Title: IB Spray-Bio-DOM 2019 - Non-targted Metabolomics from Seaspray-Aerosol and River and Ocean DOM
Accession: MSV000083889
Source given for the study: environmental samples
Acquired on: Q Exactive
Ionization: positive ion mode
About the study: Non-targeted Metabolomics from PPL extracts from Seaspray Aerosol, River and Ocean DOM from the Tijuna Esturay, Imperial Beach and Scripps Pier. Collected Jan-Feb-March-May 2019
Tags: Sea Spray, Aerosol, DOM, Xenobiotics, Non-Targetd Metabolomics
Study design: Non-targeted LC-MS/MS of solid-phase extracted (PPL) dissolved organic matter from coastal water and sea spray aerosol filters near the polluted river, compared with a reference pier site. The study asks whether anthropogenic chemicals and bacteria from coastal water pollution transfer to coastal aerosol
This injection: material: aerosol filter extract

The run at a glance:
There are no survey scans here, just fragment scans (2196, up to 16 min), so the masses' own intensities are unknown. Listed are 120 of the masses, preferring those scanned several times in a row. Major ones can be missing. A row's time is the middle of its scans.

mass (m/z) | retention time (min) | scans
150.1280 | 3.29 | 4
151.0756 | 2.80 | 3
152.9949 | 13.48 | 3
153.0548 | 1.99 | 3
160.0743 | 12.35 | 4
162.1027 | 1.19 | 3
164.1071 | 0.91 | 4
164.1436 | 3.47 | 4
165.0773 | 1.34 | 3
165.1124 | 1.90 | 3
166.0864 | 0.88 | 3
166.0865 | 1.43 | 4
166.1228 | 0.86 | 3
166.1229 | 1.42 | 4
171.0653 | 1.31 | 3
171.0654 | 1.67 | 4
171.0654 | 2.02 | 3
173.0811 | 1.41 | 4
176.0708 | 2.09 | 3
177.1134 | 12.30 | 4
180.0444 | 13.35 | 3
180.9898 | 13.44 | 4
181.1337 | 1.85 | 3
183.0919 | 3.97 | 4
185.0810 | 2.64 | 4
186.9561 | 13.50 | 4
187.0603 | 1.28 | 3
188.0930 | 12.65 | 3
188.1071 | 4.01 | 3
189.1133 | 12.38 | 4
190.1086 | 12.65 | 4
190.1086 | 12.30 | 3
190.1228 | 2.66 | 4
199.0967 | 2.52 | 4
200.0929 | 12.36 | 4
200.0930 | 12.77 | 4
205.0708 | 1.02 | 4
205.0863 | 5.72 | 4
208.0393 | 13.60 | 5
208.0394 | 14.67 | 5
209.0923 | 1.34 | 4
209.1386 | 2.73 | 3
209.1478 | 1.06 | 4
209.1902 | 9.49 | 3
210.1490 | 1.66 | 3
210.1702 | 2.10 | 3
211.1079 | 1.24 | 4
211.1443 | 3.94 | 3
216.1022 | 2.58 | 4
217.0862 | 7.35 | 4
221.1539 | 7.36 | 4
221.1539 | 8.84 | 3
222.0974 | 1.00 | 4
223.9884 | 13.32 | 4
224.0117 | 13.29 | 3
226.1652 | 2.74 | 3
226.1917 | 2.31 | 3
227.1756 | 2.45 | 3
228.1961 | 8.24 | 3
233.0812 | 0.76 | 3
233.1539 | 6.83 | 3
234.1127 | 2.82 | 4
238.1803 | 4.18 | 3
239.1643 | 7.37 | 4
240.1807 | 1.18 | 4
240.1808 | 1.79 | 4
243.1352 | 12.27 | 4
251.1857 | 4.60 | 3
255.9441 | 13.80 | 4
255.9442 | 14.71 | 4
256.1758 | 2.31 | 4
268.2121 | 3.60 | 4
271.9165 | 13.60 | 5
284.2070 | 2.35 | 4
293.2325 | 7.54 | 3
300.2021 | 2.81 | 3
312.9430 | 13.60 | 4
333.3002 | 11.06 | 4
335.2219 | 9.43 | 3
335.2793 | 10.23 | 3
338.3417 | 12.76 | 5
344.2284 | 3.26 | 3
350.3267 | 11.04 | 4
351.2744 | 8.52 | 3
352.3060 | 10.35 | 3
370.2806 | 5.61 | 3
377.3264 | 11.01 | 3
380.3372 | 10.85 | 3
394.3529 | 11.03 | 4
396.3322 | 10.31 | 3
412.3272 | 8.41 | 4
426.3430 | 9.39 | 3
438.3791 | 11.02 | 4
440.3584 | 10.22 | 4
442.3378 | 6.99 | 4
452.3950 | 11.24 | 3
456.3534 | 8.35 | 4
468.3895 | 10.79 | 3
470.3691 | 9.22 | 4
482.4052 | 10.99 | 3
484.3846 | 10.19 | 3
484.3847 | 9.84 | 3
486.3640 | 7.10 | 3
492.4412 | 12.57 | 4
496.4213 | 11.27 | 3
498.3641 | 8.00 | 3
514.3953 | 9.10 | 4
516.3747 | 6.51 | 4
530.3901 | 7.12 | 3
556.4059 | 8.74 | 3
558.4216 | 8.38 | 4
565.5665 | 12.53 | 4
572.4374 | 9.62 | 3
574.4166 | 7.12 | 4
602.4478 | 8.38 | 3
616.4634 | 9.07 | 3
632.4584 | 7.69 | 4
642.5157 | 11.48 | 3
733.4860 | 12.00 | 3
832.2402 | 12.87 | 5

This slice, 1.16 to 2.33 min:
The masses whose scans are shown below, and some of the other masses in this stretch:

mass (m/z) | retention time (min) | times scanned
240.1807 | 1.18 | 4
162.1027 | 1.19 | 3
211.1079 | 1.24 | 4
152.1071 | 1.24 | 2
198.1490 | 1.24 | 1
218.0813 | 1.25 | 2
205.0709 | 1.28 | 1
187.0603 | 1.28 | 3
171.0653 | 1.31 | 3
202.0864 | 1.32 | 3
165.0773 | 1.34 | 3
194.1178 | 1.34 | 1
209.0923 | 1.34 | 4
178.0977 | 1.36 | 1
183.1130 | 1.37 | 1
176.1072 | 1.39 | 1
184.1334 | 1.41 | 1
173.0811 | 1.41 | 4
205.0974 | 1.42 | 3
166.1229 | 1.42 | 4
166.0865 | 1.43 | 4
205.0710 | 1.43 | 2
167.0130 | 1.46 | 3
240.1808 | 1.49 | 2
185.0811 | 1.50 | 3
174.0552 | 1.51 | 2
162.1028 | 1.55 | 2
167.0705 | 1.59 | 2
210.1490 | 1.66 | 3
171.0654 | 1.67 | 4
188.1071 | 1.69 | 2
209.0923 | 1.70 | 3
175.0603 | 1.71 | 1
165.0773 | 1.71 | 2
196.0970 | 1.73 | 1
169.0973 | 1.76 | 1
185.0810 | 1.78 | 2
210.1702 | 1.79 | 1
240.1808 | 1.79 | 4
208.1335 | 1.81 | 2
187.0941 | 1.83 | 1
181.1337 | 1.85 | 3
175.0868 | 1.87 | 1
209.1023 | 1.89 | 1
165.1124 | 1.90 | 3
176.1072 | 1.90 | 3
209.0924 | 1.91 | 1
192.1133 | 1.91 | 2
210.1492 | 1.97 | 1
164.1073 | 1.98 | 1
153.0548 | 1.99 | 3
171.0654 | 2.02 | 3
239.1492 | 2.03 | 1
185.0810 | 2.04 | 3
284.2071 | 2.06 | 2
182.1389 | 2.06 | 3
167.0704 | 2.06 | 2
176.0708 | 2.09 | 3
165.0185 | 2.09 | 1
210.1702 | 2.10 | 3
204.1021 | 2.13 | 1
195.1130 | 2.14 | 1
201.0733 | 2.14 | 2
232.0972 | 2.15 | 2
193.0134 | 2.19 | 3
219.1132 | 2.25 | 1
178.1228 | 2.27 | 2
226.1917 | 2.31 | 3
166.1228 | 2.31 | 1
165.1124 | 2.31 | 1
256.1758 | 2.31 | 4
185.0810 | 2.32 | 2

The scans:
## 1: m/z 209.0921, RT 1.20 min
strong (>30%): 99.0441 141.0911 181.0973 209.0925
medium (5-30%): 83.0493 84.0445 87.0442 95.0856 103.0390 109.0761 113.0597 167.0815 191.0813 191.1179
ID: Composition C10H13N2O3+; not identified further. Confidence 0.98.
Assigned peaks:
  83.0493: C5H7O+
  84.0445: C4H6NO+
  87.0442: C4H7O2+
  95.0856: C7H11+
  99.0441: C5H7O2+
  103.0390: C4H7O3+
  109.0761: C6H9N2+
  113.0597: C6H9O2+ (loss of C4H4N2O)
  141.0911: C8H13O2+ (loss of C2N2O)
  167.0815: C8H11N2O2+ (loss of C2H2O)
  181.0973: C9H13N2O2+ (loss of CO)
  191.0813: C10H11N2O2+ (loss of H2O)
  209.0925: C10H13N2O3+ (precursor)

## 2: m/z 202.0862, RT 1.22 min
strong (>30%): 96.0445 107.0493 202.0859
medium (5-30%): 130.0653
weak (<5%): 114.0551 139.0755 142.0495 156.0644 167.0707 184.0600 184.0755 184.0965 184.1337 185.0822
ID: Composition C12H12NO2+; not identified further. Confidence 0.98.
Assigned peaks:
  96.0445: C5H6NO+
  107.0493: C7H7O+ (loss of C5H5NO)
  114.0551: C5H8NO2+ (loss of C7H4)
  130.0653: C9H8N+ (loss of C3H4O2)
  184.0755: C12H10NO+ (loss of H2O)
  202.0859: C12H12NO2+ (precursor)

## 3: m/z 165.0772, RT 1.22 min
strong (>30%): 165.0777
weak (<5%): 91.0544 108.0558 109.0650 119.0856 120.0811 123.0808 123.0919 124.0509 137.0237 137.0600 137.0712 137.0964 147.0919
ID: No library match. No confident formula. Small ions: 137.0712 C7H9N2O+, 137.0600 C8H9O2+, 124.0509 C5H6N3O+, 123.0808 C8H11O+, 120.0811 C8H10N+, 119.0856 C9H11+, 109.0650 C7H9O+, 108.0558 C5H6N3+, 91.0544 C7H7+.

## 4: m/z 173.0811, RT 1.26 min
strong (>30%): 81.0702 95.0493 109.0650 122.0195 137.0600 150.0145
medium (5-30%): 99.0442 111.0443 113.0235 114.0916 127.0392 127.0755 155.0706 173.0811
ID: Composition C8H13O4+; not identified further. Confidence 1.00.
Assigned peaks:
  81.0702: C6H9+ (loss of C2H4O4)
  95.0493: C6H7O+ (loss of C2H6O3)
  99.0442: C5H7O2+ (loss of C3H6O2)
  109.0650: C7H9O+ (loss of CH2O2 + H2O)
  111.0443: C6H7O2+ (loss of C2H6O2)
  113.0235: C5H5O3+ (loss of C3H8O)
  127.0392: C6H7O3+ (loss of C2H6O)
  127.0755: C7H11O2+ (loss of CH2O2)
  137.0600: C8H9O2+ (loss of 2 H2O)
  155.0706: C8H11O3+ (loss of H2O)
  173.0811: C8H13O4+ (precursor)

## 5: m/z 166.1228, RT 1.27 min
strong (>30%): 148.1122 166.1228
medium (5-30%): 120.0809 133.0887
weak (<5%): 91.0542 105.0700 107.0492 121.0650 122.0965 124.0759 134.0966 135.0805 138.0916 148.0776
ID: Composition C10H16NO+; not identified further. Confidence 1.00.
Assigned peaks:
  120.0809: C8H10N+ (loss of C2H6O)
  148.1122: C10H14N+ (loss of H2O)
  166.1228: C10H16NO+ (precursor)

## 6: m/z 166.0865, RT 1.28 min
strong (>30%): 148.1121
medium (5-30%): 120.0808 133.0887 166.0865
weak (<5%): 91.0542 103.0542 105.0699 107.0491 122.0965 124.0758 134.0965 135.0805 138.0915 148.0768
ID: Composition C9H12NO2+; not identified further. Some main peaks are unassigned, so the spectrum may be mixed.

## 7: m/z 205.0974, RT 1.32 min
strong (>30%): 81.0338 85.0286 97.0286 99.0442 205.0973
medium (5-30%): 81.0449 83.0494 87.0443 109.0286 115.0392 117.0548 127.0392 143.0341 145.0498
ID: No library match. Formula candidates: C11H13N2O2+ 0.93. Top candidate: [M+H]+ of C11H12N2O2. Assuming C11H13N2O2+: peaks explained: 109.0286 C6H5O2+, 99.0442 C5H7O2+, 97.0286 C5H5O2+, 87.0443 C4H7O2+, 85.0286 C4H5O2+, 83.0494 C5H7O+, 81.0449 C4H5N2+, 81.0338 C5H5O+.

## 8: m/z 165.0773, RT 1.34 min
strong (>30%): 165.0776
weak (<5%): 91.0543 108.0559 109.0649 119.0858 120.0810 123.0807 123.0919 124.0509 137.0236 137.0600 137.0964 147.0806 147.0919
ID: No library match. No confident formula. Small ions: 137.0600 C8H9O2+, 124.0509 C5H6N3O+, 123.0807 C8H11O+, 120.0810 C8H10N+, 119.0858 C9H11+, 109.0649 C7H9O+, 108.0559 C5H6N3+, 91.0543 C7H7+.

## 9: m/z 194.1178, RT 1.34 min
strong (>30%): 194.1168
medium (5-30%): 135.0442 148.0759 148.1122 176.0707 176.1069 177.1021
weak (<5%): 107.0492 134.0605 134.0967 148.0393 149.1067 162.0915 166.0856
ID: C11H16NO2+; most likely C11H15NO2 as [M+H]+. No structure assigned. Confidence 0.74.
Assigned peaks:
  107.0492: C7H7O+ (loss of C4H9NO)
  134.0605: C8H8NO+ (loss of C3H8O)
  134.0967: C9H12N+ (loss of C2H4O2)
  135.0442: C8H7O2+ (loss of C3H9N)
  148.0759: C9H10NO+ (loss of C2H6O)
  148.1122: C10H14N+ (loss of CH2O2)
  162.0915: C10H12NO+ (loss of CH4O)
  166.0856: C9H12NO2+ (loss of C2H4)
  176.1069: C11H14NO+ (loss of H2O)
  194.1168: C11H16NO2+ (precursor)

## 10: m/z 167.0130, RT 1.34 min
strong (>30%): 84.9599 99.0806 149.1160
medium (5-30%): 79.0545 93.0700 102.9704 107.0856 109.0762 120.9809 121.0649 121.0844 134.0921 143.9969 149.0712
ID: Likely calcium adduct ion: CaC5H7N2O2+. This scan alone may not settle the call. Confidence 0.82.

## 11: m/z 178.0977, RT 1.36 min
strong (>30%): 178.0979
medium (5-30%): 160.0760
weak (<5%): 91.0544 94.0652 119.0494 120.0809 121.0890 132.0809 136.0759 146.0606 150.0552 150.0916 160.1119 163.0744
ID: Ion formula probably C9H12N3O+.

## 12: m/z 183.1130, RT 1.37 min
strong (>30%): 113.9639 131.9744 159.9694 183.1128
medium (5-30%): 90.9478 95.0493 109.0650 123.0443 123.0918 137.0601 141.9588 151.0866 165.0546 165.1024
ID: Ion formula probably C9H15N2O2+. This ion alone may not settle the call. Some main peaks are unassigned, so the spectrum may be mixed.

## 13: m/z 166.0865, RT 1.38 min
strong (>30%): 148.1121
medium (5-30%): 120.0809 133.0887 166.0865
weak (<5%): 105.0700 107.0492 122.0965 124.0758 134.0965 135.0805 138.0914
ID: C9H12NO2+; most likely C9H11NO2 as [M+H]+. No structure assigned. Some main peaks are unassigned, so the spectrum may be mixed.

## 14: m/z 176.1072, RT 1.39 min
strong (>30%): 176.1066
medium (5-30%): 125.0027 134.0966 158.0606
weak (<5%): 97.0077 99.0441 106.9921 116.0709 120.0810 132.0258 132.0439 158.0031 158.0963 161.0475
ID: Composition C11H14NO+; not identified further.

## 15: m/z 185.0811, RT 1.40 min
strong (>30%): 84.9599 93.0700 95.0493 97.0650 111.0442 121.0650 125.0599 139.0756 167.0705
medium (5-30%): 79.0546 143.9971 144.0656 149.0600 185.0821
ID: C9H13O4+; most likely C9H12O4 as [M+H]+. No structure assigned. Confidence 0.78.
Assigned peaks:
  79.0546: C6H7+
  93.0700: C7H9+ (loss of C2H4O4)
  95.0493: C6H7O+ (loss of C3H6O3)
  97.0650: C6H9O+ (loss of C3H4O3)
  111.0442: C6H7O2+ (loss of C3H6O2)
  121.0650: C8H9O+ (loss of CH2O2 + H2O)
  125.0599: C7H9O2+ (loss of C2H4O2)
  139.0756: C8H11O2+ (loss of CH2O2)
  149.0600: C9H9O2+ (loss of 2 H2O)
  167.0705: C9H11O3+ (loss of H2O)
  185.0821: C9H13O4+ (precursor)

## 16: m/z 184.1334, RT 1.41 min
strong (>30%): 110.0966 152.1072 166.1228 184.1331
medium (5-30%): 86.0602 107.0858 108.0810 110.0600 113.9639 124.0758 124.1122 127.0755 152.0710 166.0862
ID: Composition C10H18NO2+; not identified further. Confidence 0.99.
Assigned peaks:
  86.0602: C4H8NO+ (loss of C6H10O)
  107.0858: C8H11+ (loss of C2H7NO2)
  108.0810: C7H10N+ (loss of C3H8O2)
  110.0600: C6H8NO+ (loss of C4H10O)
  110.0966: C7H12N+ (loss of C3H6O2)
  124.0758: C7H10NO+ (loss of C3H8O)
  124.1122: C8H14N+ (loss of C2H4O2)
  127.0755: C7H11O2+ (loss of C3H7N)
  152.1072: C9H14NO+ (loss of CH4O)
  166.1228: C10H16NO+ (loss of H2O)
  184.1331: C10H18NO2+ (precursor)

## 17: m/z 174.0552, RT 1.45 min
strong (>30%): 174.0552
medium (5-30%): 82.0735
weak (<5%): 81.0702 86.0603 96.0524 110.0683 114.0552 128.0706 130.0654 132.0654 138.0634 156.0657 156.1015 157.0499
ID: Ion formula probably C10H8NO2+.

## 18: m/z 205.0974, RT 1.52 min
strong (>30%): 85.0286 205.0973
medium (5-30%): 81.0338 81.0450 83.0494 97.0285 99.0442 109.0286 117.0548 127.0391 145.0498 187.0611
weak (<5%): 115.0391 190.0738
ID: C11H13N2O2+ fits the precursor's mass; [M+H]+ of C11H12N2O2. Structure not assigned.
Assigned peaks:
  81.0338: C5H5O+
  81.0450: C4H5N2+
  85.0286: C4H5O2+
  97.0285: C5H5O2+
  99.0442: C5H7O2+
  109.0286: C6H5O2+ (loss of C5H8N2)
  190.0738: C10H10N2O2+•
  205.0973: C11H13N2O2+ (precursor)

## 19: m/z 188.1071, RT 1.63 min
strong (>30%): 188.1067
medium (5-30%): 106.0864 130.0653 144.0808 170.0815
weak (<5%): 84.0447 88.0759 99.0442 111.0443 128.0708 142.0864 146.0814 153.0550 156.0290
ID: Ion formula probably C12H14NO+.

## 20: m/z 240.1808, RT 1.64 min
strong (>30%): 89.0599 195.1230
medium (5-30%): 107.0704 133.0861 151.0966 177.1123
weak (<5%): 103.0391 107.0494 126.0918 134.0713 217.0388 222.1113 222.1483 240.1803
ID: [M+NH4]+ of C10H22O5, probably 3,6,9,12-Tetraoxatetradecan-1-ol, CCOCCOCCOCCOCCO. Confidence 0.73. Class: Organooxygen compounds.
Structure candidates for C10H22O5 [M+NH4]+, most likely first:
  3,6,9,12-Tetraoxatetradecan-1-ol, CCOCCOCCOCCOCCO (0.73)
  none of these (0.27)
Assigned peaks:
  89.0599: C4H9O2+
  103.0391: C4H7O3+
  107.0704: C4H11O3+
  151.0966: C6H15O4+ (loss of C4H11NO)
  177.1123: C8H17O4+
  195.1230: C8H19O5+ (loss of C2H7N)
  240.1803: C10H26NO5+ (precursor)

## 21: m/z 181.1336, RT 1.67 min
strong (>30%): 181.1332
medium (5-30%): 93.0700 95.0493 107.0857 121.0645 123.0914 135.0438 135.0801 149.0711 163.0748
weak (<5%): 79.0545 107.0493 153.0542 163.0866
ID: Ion formula probably C10H17N2O+. Confidence 0.77.
Assigned peaks:
  79.0545: C6H7+
  93.0700: C7H9+ (loss of C3H8N2O)
  95.0493: C6H7O+ (loss of C4H10N2)
  107.0493: C7H7O+ (loss of C3H10N2)
  107.0857: C8H11+ (loss of C2H6N2O)
  121.0645: C8H9O+ (loss of C2H8N2)
  123.0914: C7H11N2+ (loss of C3H6O)
  135.0801: C9H11O+ (loss of CH6N2)
  181.1332: C10H17N2O+ (precursor)

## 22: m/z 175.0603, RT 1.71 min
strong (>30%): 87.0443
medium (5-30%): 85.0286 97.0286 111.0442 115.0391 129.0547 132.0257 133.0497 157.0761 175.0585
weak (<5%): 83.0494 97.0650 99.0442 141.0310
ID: Composition C7H11O5+; not identified further. Confidence 1.00.
Assigned peaks:
  85.0286: C4H5O2+ (loss of C3H6O3)
  87.0443: C4H7O2+ (loss of C3H4O3)
  97.0286: C5H5O2+ (loss of C2H6O3)
  111.0442: C6H7O2+ (loss of CH2O2 + H2O)
  115.0391: C5H7O3+ (loss of C2H4O2)
  129.0547: C6H9O3+ (loss of CH2O2)
  133.0497: C5H9O4+ (loss of C2H2O)
  175.0585: C7H11O5+ (precursor)

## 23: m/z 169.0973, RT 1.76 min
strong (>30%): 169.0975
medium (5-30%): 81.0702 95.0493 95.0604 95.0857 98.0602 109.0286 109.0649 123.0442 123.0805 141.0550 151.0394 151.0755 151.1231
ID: Composition C8H13N2O2+; not identified further. Confidence 0.99.
Assigned peaks:
  81.0702: C6H9+ (loss of C2H4N2O2)
  95.0493: C6H7O+ (loss of C2H6N2O)
  95.0604: C5H7N2+ (loss of C3H6O2)
  95.0857: C7H11+ (loss of CH2N2O2)
  98.0602: C5H8NO+ (loss of C3H5NO)
  109.0286: C6H5O2+ (loss of C2H8N2)
  109.0649: C7H9O+ (loss of CH4N2O)
  123.0442: C7H7O2+ (loss of CH6N2)
  169.0975: C8H13N2O2+ (precursor)

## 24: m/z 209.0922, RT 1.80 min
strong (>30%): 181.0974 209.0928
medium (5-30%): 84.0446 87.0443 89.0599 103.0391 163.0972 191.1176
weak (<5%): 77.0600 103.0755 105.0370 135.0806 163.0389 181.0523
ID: Composition C10H13N2O3+; not identified further. Confidence 0.99.
Assigned peaks:
  84.0446: C4H6NO+
  87.0443: C4H7O2+
  89.0599: C4H9O2+
  103.0391: C4H7O3+
  181.0974: C9H13N2O2+ (loss of CO)
  209.0928: C10H13N2O3+ (precursor)

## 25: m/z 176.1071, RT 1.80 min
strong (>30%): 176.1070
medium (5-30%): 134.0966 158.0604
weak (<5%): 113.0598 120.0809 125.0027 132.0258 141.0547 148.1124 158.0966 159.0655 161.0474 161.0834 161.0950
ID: Composition C11H14NO+; not identified further. Confidence 0.98.
Assigned peaks:
  120.0809: C8H10N+ (loss of C3H4O)
  134.0966: C9H12N+ (loss of C2H2O)
  148.1124: C10H14N+ (loss of CO)
  158.0966: C11H12N+ (loss of H2O)
  176.1070: C11H14NO+ (precursor)

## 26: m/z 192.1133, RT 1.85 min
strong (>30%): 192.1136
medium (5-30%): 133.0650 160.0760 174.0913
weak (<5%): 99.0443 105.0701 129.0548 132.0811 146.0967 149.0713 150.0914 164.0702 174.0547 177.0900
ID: Ion formula probably C10H14N3O+. Confidence 0.86.
Assigned peaks:
  105.0701: C8H9+ (loss of C2H5N3O)
  132.0811: C9H10N+ (loss of CH4N2O)
  133.0650: C9H9O+ (loss of CH5N3)
  149.0713: C8H9N2O+ (loss of C2H5N)
  150.0914: C9H12NO+ (loss of CH2N2)
  177.0900: C9H11N3O+•
  192.1136: C10H14N3O+ (precursor)

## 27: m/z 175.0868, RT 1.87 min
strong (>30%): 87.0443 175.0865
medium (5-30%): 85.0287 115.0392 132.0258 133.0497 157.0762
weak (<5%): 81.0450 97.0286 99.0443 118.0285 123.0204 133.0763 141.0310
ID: Ion formula probably C10H11N2O+. This ion alone may not settle the call.

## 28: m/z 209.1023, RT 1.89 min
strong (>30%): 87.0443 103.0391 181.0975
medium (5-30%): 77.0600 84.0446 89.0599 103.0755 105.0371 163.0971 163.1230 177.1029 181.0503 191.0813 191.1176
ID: Composition C8H17O6+; not identified further. Confidence 0.99.
Assigned peaks:
  77.0600: C3H9O2+
  87.0443: C4H7O2+
  89.0599: C4H9O2+
  103.0391: C4H7O3+
  103.0755: C5H11O2+
  163.0971: C7H15O4+ (loss of CH2O2)

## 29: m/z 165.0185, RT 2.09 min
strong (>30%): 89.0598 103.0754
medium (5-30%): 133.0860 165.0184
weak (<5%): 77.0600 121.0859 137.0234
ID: Ion formula probably C8H5O4+. May be an in-source fragment. Some main peaks are unassigned, so the spectrum may be mixed.

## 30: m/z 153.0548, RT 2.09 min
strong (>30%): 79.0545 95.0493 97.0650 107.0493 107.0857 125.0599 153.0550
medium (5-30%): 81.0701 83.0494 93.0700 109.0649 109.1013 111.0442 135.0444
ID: Composition C8H9O3+; not identified further. This scan alone may not settle the call. Confidence 0.98.
Assigned peaks:
  79.0545: C6H7+ (loss of C2H2O3)
  81.0701: C6H9+ (loss of C2O3)
  83.0494: C5H7O+ (loss of C3H2O2)
  95.0493: C6H7O+ (loss of C2H2O2)
  97.0650: C6H9O+ (loss of C2O2)
  107.0493: C7H7O+ (loss of CH2O2)
  109.0649: C7H9O+ (loss of CO2)
  111.0442: C6H7O2+ (loss of C2H2O)
  125.0599: C7H9O2+ (loss of CO)
  135.0444: C8H7O2+ (loss of H2O)
  153.0550: C8H9O3+ (precursor)

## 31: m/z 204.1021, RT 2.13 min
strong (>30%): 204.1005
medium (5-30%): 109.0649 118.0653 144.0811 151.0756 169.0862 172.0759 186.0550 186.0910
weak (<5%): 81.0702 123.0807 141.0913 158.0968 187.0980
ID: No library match. No confident formula. Precursor loses H2O to 186.0910, CH4O to 172.0759, CH2O2 to 158.0968, C2H4O2 to 144.0811. Small ions: 158.0968 C11H12N+, 151.0756 C9H11O2+, 144.0811 C10H10N+, 123.0807 C8H11O+, 118.0653 C8H8N+, 109.0649 C7H9O+, 81.0702 C6H9+.

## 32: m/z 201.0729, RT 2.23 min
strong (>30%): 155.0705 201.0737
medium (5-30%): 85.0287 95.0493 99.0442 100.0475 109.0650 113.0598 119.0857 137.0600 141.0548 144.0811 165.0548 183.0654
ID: Ion formula probably C7H14NaO5+. This scan alone may not settle the call. Confidence 0.73.
Assigned peaks:
  85.0287: C4H5O2+
  95.0493: C6H7O+
  99.0442: C5H7O2+
  109.0650: C7H9O+
  113.0598: C6H9O2+
  141.0548: C7H9O3+
  201.0737: C7H14NaO5+ (precursor)

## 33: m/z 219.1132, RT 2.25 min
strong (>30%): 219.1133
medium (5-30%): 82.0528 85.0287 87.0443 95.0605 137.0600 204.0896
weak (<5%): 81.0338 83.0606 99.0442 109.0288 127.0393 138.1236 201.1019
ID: C12H15N2O2+; most likely C12H14N2O2 as [M+H]+. No structure assigned. Confidence 0.72.
Structure candidates for C12H14N2O2 [M+H]+, most likely first:
  COc1cc(CCc2cnc[nH]2)ccc1O (in silico) (0.13)
  none of these (0.87)
Assigned peaks:
  81.0338: C5H5O+
  83.0606: C4H7N2+
  85.0287: C4H5O2+
  87.0443: C4H7O2+
  95.0605: C5H7N2+
  99.0442: C5H7O2+
  109.0288: C6H5O2+
  137.0600: C8H9O2+ (loss of C4H6N2)
  201.1019: C12H13N2O+ (loss of H2O)
  204.0896: C11H12N2O2+•
  219.1133: C12H15N2O2+ (precursor)

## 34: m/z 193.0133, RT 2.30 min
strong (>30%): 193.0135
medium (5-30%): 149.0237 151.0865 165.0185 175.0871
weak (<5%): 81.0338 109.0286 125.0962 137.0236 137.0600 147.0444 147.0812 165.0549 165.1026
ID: C9H5O5+; most likely C9H4O5 as [M+H]+. No structure assigned.

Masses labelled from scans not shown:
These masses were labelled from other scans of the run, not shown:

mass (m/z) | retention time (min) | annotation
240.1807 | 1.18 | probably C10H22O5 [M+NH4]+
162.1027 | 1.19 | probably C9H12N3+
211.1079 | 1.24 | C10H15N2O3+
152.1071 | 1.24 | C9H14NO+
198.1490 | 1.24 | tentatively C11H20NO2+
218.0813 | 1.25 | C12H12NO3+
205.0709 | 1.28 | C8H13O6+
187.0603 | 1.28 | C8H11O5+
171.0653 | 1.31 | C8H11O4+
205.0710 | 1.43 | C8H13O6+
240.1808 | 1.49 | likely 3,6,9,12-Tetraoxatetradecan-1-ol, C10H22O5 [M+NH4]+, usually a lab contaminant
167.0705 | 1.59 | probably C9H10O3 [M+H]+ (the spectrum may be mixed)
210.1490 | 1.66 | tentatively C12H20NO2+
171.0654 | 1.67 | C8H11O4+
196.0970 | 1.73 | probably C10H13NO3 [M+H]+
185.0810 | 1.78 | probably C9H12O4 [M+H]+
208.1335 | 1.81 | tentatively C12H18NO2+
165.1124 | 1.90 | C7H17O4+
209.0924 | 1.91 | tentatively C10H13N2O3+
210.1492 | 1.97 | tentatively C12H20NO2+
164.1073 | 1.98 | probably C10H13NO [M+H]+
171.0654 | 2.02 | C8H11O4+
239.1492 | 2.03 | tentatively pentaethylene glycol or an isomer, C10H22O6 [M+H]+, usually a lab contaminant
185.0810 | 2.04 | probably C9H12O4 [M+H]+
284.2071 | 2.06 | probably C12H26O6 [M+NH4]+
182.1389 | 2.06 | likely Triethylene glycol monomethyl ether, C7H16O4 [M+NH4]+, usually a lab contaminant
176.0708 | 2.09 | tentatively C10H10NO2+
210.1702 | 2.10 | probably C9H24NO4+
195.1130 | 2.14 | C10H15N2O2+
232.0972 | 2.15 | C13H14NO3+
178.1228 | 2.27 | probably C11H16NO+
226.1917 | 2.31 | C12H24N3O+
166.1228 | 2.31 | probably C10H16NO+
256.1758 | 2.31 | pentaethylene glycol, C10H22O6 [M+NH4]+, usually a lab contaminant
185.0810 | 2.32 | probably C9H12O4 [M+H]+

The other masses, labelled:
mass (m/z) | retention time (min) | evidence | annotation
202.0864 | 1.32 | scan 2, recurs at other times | C12H12NO2+ (perhaps background, or a peak's tail)
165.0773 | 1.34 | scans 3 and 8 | not assigned
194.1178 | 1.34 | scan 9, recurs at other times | probably C11H15NO2 [M+H]+ (perhaps background, or a peak's tail)
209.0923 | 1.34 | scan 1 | C10H13N2O3+
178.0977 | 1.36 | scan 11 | tentatively C9H12N3O+
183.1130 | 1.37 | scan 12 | tentatively C9H15N2O2+ (the spectrum may be mixed)
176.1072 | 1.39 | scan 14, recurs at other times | probably C11H14NO+ (perhaps background, or a peak's tail)
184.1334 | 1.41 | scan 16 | C10H18NO2+
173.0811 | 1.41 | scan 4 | C8H13O4+
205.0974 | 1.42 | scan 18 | probably C11H12N2O2 [M+H]+
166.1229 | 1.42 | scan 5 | C10H16NO+
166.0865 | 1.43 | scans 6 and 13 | probably C9H11NO2 [M+H]+ (the spectrum may be mixed)
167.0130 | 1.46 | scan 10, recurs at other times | probably a calcium adduct ion (perhaps background, or a peak's tail)
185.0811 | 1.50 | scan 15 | probably C9H12O4 [M+H]+
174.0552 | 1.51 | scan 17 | tentatively C10H8NO2+
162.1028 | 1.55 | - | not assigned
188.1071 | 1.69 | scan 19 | tentatively C12H14NO+
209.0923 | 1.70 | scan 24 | C10H13N2O3+
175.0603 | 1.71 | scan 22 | C7H11O5+
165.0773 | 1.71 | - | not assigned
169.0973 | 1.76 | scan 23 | C8H13N2O2+
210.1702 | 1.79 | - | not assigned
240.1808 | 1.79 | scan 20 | likely 3,6,9,12-Tetraoxatetradecan-1-ol, C10H22O5 [M+NH4]+, usually a lab contaminant
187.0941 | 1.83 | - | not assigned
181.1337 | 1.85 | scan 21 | tentatively C10H17N2O+
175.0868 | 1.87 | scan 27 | tentatively C10H11N2O+
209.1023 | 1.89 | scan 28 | C8H17O6+
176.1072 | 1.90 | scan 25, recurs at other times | C11H14NO+ (perhaps background, or a peak's tail)
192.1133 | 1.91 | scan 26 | tentatively C10H14N3O+
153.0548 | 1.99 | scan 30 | probably C8H9O3+
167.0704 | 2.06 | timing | probably [M+H-H2O]+ of the molecule that gives 185.0810 (C9H12O4)
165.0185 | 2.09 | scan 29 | tentatively C8H5O4+ (the spectrum may be mixed)
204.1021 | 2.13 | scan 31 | not assigned
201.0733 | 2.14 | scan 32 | tentatively C7H14NaO5+
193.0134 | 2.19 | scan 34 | probably C9H4O5 [M+H]+
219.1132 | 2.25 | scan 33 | probably C12H14N2O2 [M+H]+
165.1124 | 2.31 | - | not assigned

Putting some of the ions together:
- At 2.04 min, 2 masses probably come from one molecule, C9H12O4: 185.0810 [M+H]+ and 167.0704 [M+H-H2O]+.